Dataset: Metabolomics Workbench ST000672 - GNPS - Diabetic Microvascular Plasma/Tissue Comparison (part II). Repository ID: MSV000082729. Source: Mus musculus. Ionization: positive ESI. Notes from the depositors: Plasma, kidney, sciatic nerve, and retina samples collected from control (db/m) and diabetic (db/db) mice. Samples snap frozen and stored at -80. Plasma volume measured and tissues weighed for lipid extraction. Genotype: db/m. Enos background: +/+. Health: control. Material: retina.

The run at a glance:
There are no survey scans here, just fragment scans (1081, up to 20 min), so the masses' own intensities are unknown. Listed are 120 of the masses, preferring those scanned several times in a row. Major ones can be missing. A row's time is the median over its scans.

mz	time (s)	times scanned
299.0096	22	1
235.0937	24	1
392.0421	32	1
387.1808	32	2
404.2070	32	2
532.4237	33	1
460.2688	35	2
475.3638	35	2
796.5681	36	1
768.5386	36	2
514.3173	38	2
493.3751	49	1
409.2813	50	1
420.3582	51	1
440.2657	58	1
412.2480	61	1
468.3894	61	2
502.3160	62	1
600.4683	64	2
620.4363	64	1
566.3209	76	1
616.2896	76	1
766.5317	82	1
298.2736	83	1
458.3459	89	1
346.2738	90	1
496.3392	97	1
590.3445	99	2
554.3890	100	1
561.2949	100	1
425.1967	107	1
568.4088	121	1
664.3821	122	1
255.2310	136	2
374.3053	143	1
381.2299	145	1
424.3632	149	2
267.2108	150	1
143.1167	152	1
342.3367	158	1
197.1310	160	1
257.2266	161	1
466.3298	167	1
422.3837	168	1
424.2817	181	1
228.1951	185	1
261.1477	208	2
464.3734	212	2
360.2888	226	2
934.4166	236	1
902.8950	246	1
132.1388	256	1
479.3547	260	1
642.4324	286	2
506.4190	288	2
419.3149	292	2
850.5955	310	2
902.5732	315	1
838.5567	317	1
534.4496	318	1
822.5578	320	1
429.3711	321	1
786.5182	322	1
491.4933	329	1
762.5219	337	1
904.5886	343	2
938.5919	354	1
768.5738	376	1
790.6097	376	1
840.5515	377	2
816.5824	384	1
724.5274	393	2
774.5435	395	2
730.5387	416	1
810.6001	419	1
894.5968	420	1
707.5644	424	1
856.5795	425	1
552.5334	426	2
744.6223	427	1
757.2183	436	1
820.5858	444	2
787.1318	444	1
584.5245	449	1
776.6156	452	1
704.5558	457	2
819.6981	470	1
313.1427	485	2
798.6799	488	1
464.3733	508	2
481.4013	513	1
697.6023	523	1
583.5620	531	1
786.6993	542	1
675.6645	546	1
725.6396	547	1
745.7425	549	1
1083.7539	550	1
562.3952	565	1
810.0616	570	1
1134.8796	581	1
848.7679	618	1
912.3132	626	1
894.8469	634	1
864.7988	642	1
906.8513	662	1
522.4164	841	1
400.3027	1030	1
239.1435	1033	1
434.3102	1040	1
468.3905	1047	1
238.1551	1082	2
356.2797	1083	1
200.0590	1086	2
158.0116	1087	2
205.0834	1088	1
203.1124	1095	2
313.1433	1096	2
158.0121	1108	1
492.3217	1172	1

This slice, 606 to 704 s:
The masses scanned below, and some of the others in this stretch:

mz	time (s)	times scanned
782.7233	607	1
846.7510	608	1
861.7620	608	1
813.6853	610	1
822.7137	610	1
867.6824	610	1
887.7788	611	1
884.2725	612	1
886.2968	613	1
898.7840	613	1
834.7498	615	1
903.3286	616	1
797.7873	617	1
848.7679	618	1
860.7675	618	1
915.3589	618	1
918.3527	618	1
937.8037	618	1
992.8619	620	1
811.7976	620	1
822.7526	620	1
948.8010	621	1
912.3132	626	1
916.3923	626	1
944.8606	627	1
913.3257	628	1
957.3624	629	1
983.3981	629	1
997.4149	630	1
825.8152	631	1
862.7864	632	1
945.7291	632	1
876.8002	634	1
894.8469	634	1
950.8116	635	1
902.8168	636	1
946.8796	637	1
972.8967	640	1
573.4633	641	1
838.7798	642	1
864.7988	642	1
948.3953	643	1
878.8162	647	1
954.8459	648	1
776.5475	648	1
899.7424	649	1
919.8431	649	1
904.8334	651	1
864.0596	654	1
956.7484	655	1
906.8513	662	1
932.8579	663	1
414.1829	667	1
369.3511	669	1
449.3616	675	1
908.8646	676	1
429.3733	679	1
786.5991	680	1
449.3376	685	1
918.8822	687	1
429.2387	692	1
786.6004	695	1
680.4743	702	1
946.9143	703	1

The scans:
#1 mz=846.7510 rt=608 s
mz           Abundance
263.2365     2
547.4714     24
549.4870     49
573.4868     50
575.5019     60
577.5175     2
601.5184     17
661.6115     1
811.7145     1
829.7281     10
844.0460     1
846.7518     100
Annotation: Level 3: TG 50:3 | C53H96O6 | [M+NH4]+.
Peak formulas, by exact mass: 846.7518 C53H100NO6+ precursor | 829.7281 C53H97O6+ loss of NH3 | 601.5184 C39H69O4+ | 575.5019 C37H67O4+ | 573.4868 C37H65O4+ | 549.4870 C35H65O4+ | 547.4714 C35H63O4+

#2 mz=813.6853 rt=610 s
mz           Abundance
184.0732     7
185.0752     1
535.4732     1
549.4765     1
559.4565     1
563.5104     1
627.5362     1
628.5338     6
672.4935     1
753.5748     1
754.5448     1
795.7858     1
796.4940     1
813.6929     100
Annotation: Lipid: SM 42:2;O2 (C47H93N2O6P, [M+H]+). Sum composition; the individual chains are not resolved.
Peak formulas, by exact mass: 813.6929 C47H94N2O6P+ precursor | 559.4565 C31H64N2O4P+ | 184.0732 C5H15NO4P+

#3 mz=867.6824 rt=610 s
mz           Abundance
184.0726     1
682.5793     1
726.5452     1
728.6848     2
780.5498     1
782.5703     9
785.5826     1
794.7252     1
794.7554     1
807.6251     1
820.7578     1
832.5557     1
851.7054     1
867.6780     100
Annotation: Elutes with scan 1, and together they fit one molecule, C53H96O6, as [M+NH4]+ there and [M+K]+ here. The ion is then C53H96KO6+.

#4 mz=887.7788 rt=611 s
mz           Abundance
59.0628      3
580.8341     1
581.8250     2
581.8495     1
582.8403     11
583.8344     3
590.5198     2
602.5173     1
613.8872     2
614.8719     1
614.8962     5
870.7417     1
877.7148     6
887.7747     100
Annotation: Ion formula C55H103N2O6+; adduct and structure open. This ion alone may not settle the call.

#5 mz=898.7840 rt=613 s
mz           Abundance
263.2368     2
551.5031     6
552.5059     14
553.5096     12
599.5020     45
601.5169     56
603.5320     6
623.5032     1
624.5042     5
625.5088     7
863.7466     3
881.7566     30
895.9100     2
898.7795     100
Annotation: Ion formula C57H104NO6+; adduct and structure open. (p = 1.00).
Peak formulas, by exact mass: 898.7795 C57H104NO6+ precursor | 881.7566 C57H101O6+ loss of NH3 | 863.7466 C57H99O5+ loss of H2O + NH3 | 625.5088 C40H67NO4+• | 603.5320 C39H71O4+ | 601.5169 C39H69O4+ | 599.5020 C39H67O4+ | 551.5031 C35H67O4+

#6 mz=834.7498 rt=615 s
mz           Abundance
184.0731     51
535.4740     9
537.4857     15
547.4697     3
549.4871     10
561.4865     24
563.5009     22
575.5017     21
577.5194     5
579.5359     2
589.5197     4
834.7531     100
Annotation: Level 3: TG 49:2 | C52H96O6 | [M+NH4]+.
Peak formulas, by exact mass: 834.7531 C52H100NO6+ precursor | 589.5197 C38H69O4+ | 577.5194 C37H69O4+ | 575.5017 C37H67O4+ | 563.5009 C36H67O4+ | 561.4865 C36H65O4+ | 549.4871 C35H65O4+ | 547.4697 C35H63O4+ | 537.4857 C34H65O4+ | 535.4740 C34H63O4+

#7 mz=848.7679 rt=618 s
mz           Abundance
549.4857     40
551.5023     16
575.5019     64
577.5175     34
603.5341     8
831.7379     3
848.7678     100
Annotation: triacylglycerol; TG 50:2; C53H98O6; [M+NH4]+.
Peak formulas, by exact mass: 848.7678 C53H102NO6+ precursor | 831.7379 C53H99O6+ loss of NH3 | 603.5341 C39H71O4+ | 577.5175 C37H69O4+ | 575.5019 C37H67O4+ | 551.5023 C35H67O4+ | 549.4857 C35H65O4+

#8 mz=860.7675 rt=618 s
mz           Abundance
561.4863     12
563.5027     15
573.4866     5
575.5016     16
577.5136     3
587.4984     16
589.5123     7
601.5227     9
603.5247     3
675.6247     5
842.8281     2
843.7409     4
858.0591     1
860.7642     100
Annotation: [M+NH4]+ of TG 51:3, C54H98O6 (rule-based lipid annotation).
Peak formulas, by exact mass: 860.7642 C54H102NO6+ precursor | 843.7409 C54H99O6+ loss of NH3 | 675.6247 C44H83O4+ | 601.5227 C39H69O4+ | 575.5016 C37H67O4+ | 573.4866 C37H65O4+ | 563.5027 C36H67O4+ | 561.4863 C36H65O4+

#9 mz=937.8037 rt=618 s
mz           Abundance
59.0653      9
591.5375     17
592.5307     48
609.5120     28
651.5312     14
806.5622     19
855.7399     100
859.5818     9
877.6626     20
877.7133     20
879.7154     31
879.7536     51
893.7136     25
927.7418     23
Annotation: Best ion formula, uncertain: C60H106NO6+. The selected precursor is its M+1 isotope peak. (p = 0.51)

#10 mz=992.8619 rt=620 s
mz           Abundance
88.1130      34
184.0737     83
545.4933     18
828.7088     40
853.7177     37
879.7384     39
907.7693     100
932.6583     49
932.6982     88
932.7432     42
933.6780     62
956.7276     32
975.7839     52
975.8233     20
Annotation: By mass alone: 88.1130 C5H14N+.

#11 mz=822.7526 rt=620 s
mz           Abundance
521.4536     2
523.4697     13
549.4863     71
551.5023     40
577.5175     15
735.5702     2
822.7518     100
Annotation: Lipid: TG 48:1 (C51H96O6, [M+NH4]+).
Peak formulas, by exact mass: 822.7518 C51H100NO6+ precursor | 577.5175 C37H69O4+ | 551.5023 C35H67O4+ | 549.4863 C35H65O4+ | 523.4697 C33H63O4+

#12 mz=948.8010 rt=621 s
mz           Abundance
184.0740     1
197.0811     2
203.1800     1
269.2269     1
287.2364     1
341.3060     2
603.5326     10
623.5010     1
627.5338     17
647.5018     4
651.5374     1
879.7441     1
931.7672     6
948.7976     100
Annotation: Ion formula C61H106NO6+; adduct and structure open. (p = 1.00).
Peak formulas, by exact mass: 948.7976 C61H106NO6+ precursor | 879.7441 C57H99O6+ loss of C4H7N | 651.5374 C43H71O4+ | 647.5018 C43H67O4+ | 627.5338 C41H71O4+ | 603.5326 C39H71O4+ | 341.3060 C21H41O3+ | 287.2364 C20H31O+ | 269.2269 C20H29+ | 203.1800 C15H23+ | 197.0811 C10H13O4+

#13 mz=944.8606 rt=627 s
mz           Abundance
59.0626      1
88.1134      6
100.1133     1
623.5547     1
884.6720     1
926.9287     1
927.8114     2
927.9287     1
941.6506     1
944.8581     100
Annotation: Best ion formula, uncertain: C60H114NO6+. A better scan would help confirm this.

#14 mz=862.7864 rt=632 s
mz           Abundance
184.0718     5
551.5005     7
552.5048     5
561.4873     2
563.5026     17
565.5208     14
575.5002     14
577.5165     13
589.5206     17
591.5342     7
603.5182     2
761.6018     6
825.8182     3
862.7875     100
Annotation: triacylglycerol; TG 51:2; C54H100O6; [M+NH4]+. Only the total of carbons and double bonds is known.
Peak formulas, by exact mass: 862.7875 C54H104NO6+ precursor | 603.5182 C38H69NO4+• | 591.5342 C38H71O4+ | 589.5206 C38H69O4+ | 577.5165 C37H69O4+ | 575.5002 C37H67O4+ | 565.5208 C36H69O4+ | 563.5026 C36H67O4+ | 561.4873 C36H65O4+ | 551.5005 C35H67O4+

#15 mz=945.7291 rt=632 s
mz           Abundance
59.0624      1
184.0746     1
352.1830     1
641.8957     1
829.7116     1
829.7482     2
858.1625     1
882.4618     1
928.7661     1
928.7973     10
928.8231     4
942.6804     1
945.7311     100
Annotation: Best ion formula, uncertain: C59H102KO6+. This ion alone may not settle the call.

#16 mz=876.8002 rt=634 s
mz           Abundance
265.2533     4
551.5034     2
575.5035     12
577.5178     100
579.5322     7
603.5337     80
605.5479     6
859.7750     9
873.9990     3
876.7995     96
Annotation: Lipid: TG 52:2 (C55H102O6, [M+NH4]+).
Peak formulas, by exact mass: 876.7995 C55H106NO6+ precursor | 859.7750 C55H103O6+ loss of NH3 | 605.5479 C39H73O4+ | 603.5337 C39H71O4+ | 579.5322 C37H71O4+ | 577.5178 C37H69O4+ | 575.5035 C37H67O4+

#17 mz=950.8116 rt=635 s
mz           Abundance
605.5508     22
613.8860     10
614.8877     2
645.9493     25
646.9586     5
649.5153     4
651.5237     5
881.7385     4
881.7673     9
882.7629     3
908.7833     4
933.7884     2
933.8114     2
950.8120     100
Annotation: Ion formula C61H108NO6+; adduct and structure open. (p = 0.91).
Peak formulas, by exact mass: 950.8120 C61H108NO6+ precursor | 933.7884 C61H105O6+ loss of NH3 | 908.7833 C59H104O6+• | 882.7629 C57H102O6+• | 881.7673 C60H99NO3+• | 651.5237 C42H69NO4+• | 649.5153 C43H69O4+ | 605.5508 C39H73O4+

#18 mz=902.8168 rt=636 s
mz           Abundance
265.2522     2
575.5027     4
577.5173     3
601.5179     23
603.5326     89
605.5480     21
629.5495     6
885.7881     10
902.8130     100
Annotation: Level 3: TG 54:3 | C57H104O6 | [M+NH4]+.
Peak formulas, by exact mass: 902.8130 C57H108NO6+ precursor | 885.7881 C57H105O6+ loss of NH3 | 629.5495 C41H73O4+ | 605.5480 C39H73O4+ | 603.5326 C39H71O4+ | 601.5179 C39H69O4+ | 575.5027 C37H67O4+

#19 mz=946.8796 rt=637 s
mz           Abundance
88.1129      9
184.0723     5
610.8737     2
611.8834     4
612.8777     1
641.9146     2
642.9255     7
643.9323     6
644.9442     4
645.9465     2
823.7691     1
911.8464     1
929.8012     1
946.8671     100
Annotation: Neutral losses: H2O + NH3 to 911.8464. By mass alone: 88.1129 C5H14N+.

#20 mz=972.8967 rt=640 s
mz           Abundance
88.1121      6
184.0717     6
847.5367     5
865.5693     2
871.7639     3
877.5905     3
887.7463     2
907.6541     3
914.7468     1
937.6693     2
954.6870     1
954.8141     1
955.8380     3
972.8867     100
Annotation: By mass alone: 88.1121 C5H14N+.

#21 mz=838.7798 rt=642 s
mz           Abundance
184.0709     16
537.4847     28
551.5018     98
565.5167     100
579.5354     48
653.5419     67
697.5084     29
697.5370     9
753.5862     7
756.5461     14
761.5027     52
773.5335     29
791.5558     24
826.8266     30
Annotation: Lipid: TG 49:0 (C52H100O6, [M+NH4]+). Only the total of carbons and double bonds is known.
Peak formulas, by exact mass: 579.5354 C37H71O4+ | 565.5167 C36H69O4+ | 551.5018 C35H67O4+ | 537.4847 C34H65O4+

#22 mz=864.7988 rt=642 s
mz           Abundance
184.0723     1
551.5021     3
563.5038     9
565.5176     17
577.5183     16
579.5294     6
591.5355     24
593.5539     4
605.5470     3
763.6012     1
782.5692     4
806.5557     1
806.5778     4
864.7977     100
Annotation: Lipid: TG 51:1 (C54H102O6, [M+NH4]+).
Peak formulas, by exact mass: 864.7977 C54H106NO6+ precursor | 605.5470 C39H73O4+ | 593.5539 C38H73O4+ | 591.5355 C38H71O4+ | 577.5183 C37H69O4+ | 565.5176 C36H69O4+ | 563.5038 C36H67O4+ | 551.5021 C35H67O4+

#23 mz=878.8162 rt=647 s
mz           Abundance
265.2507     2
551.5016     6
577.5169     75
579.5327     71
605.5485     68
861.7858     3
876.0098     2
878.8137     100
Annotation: [M+NH4]+ of TG 52:1, C55H104O6 (rule-based lipid annotation).
Peak formulas, by exact mass: 878.8137 C55H108NO6+ precursor | 605.5485 C39H73O4+ | 579.5327 C37H71O4+ | 577.5169 C37H69O4+ | 551.5016 C35H67O4+

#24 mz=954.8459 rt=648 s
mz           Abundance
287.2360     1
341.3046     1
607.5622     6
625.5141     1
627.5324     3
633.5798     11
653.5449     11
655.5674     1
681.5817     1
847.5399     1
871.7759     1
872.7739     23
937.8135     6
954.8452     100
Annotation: Ion formula C61H112NO6+; adduct and structure open. (p = 0.99). Likely class: Glycerolipids.
Peak formulas, by exact mass: 954.8452 C61H112NO6+ precursor | 872.7739 C55H102NO6+ loss of C6H10 | 681.5817 C45H77O4+ | 655.5674 C43H75O4+ | 633.5798 C41H77O4+ | 627.5324 C41H71O4+ | 607.5622 C39H75O4+ | 341.3046 C21H41O3+ | 287.2360 C20H31O+

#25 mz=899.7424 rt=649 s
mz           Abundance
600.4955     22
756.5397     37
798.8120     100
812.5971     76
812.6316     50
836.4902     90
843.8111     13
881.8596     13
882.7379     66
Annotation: Appears at about the same time as scan 23, and together they fit one molecule, C55H104O6, as [M+NH4]+ there and [M+K]+ here. The ion is then C55H104KO6+.

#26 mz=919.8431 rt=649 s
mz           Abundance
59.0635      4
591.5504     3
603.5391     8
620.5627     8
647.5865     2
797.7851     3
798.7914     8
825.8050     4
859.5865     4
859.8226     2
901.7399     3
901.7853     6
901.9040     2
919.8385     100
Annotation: Best ion formula, uncertain: C58H112NO6+. The selected precursor is its M+1 isotope peak. (p = 0.55)

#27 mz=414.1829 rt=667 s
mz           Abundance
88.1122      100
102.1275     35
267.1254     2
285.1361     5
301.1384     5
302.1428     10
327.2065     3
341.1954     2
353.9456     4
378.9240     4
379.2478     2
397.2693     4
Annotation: Candidate ion formulas, none certain: C22H28N3O3S+ 0.53. If right, neutral C22H27N3O3S, [M+H]+. If C22H28N3O3S+: assigned product ions: 301.1384 C17H21N2OS+, 102.1275 C6H16N+, 88.1122 C5H14N+.

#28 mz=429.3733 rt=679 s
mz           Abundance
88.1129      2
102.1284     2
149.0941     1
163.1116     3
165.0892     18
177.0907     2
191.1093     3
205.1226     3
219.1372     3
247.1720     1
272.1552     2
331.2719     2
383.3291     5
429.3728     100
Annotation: Ion formula C29H49O2+; adduct and structure open. A better scan would help confirm this.

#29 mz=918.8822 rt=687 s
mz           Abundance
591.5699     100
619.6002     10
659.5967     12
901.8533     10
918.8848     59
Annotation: Likely formula C59H112O5 ([M+NH4]+, ion C59H116NO5+). (p = 1.00). Likely class: Glycerolipids.
Peak formulas, by exact mass: 918.8848 C59H116NO5+ precursor | 901.8533 C59H113O5+ loss of NH3 | 619.6002 C41H79O3+ | 591.5699 C39H75O3+

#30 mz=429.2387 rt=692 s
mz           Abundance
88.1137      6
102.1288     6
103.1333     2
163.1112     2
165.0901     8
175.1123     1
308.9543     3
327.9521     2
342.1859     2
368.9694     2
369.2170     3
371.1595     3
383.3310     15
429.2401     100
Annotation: Neutral losses: C2H4O2 to 369.2170. By mass alone: 102.1288 C6H16N+.

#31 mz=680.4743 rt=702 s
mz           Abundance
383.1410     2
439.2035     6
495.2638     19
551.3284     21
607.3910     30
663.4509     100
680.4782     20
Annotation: [M+NH4]+ of C42H63O4P; probably Tris(2,4-di-tert-butylphenyl)phosphate, CC(C)(C)c1ccc(OP(=O)(Oc2ccc(C(C)(C)C)cc2C(C)(C)C)Oc2ccc(C(C)(C)C)cc2C(C)(C)C)c(C(C)(C)C)c1 or a near isomer. (p = 0.78). Likely class: Organic phosphoric acids and derivatives.
Peak formulas, by exact mass: 680.4782 C42H67NO4P+ precursor | 663.4509 C42H64O4P+ loss of NH3 | 607.3910 C38H56O4P+ loss of C4H11N | 551.3284 C34H48O4P+ | 495.2638 C30H40O4P+ | 439.2035 C26H32O4P+
Ranked candidates for C42H63O4P [M+NH4]+: Tris(2,4-di-tert-butylphenyl)phosphate, CC(C)(C)c1ccc(OP(=O)(Oc2ccc(C(C)(C)C)cc2C(C)(C)C)Oc2ccc(C(C)(C)C)cc2C(C)(C)C)c(C(C)(C)C)c1 (0.36) | tris(3,5-ditert-butylphenyl) phosphate, CC(C)(C)c1cc(OP(=O)(Oc2cc(C(C)(C)C)cc(C(C)(C)C)c2)Oc2cc(C(C)(C)C)cc(C(C)(C)C)c2)cc(C(C)(C)C)c1 (0.04) | something else (0.60)

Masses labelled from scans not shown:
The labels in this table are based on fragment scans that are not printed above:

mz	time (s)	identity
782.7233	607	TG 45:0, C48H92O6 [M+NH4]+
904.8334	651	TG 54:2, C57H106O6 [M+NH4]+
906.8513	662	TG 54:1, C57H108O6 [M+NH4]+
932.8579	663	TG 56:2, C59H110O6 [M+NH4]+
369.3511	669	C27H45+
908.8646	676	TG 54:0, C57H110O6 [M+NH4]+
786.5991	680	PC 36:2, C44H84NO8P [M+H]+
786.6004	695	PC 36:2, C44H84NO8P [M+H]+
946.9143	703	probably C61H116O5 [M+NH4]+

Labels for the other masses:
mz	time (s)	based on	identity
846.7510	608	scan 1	TG 50:3, C53H96O6 [M+NH4]+
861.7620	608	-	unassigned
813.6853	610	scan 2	SM 42:2;O2, C47H93N2O6P [M+H]+
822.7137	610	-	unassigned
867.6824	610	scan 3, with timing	probably [M+K]+ of the molecule that gives 846.7510 (TG 50:3)
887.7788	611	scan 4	probably C55H103N2O6+
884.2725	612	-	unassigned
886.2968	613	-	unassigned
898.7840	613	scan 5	C57H104NO6+
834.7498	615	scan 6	TG 49:2, C52H96O6 [M+NH4]+
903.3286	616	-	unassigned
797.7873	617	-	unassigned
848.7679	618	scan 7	TG 50:2, C53H98O6 [M+NH4]+
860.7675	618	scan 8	TG 51:3, C54H98O6 [M+NH4]+
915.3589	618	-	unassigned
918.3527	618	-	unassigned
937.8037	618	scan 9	perhaps an isotope peak of C60H106NO6+
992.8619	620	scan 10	unassigned
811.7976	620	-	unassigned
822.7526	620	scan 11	TG 48:1, C51H96O6 [M+NH4]+
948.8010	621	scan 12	C61H106NO6+
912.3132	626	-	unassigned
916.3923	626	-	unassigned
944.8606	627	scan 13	tentatively C60H114NO6+
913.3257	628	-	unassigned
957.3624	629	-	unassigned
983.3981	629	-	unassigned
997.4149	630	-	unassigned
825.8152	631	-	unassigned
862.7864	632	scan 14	TG 51:2, C54H100O6 [M+NH4]+
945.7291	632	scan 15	tentatively C59H102KO6+
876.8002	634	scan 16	TG 52:2, C55H102O6 [M+NH4]+
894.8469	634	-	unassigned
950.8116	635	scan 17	C61H108NO6+
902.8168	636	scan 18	TG 54:3, C57H104O6 [M+NH4]+
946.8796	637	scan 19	unassigned
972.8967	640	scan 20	unassigned
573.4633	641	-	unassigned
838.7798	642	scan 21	TG 49:0, C52H100O6 [M+NH4]+
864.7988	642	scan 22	TG 51:1, C54H102O6 [M+NH4]+
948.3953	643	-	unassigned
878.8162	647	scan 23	TG 52:1, C55H104O6 [M+NH4]+
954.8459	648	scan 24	C61H112NO6+
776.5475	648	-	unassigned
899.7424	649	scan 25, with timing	probably [M+K]+ of the molecule that gives 878.8162 (TG 52:1)
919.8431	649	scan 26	perhaps an isotope peak of C58H112NO6+
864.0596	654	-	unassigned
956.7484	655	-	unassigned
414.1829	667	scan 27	unassigned
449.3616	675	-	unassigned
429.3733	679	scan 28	probably C29H49O2+
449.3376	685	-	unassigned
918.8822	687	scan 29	probably C59H112O5 [M+NH4]+
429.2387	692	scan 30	unassigned
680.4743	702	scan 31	likely Tris(2,4-di-tert-butylphenyl)phosphate or an isomer, C42H63O4P [M+NH4]+, usually a lab contaminant

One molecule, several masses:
- At 608 s, 2 masses probably come from one molecule, TG 50:3 (C53H96O6): 846.7510 [M+NH4]+ and 867.6824 [M+K]+.
- At 647 s, 2 masses probably come from one molecule, TG 52:1 (C55H104O6): 878.8162 [M+NH4]+ and 899.7424 [M+K]+.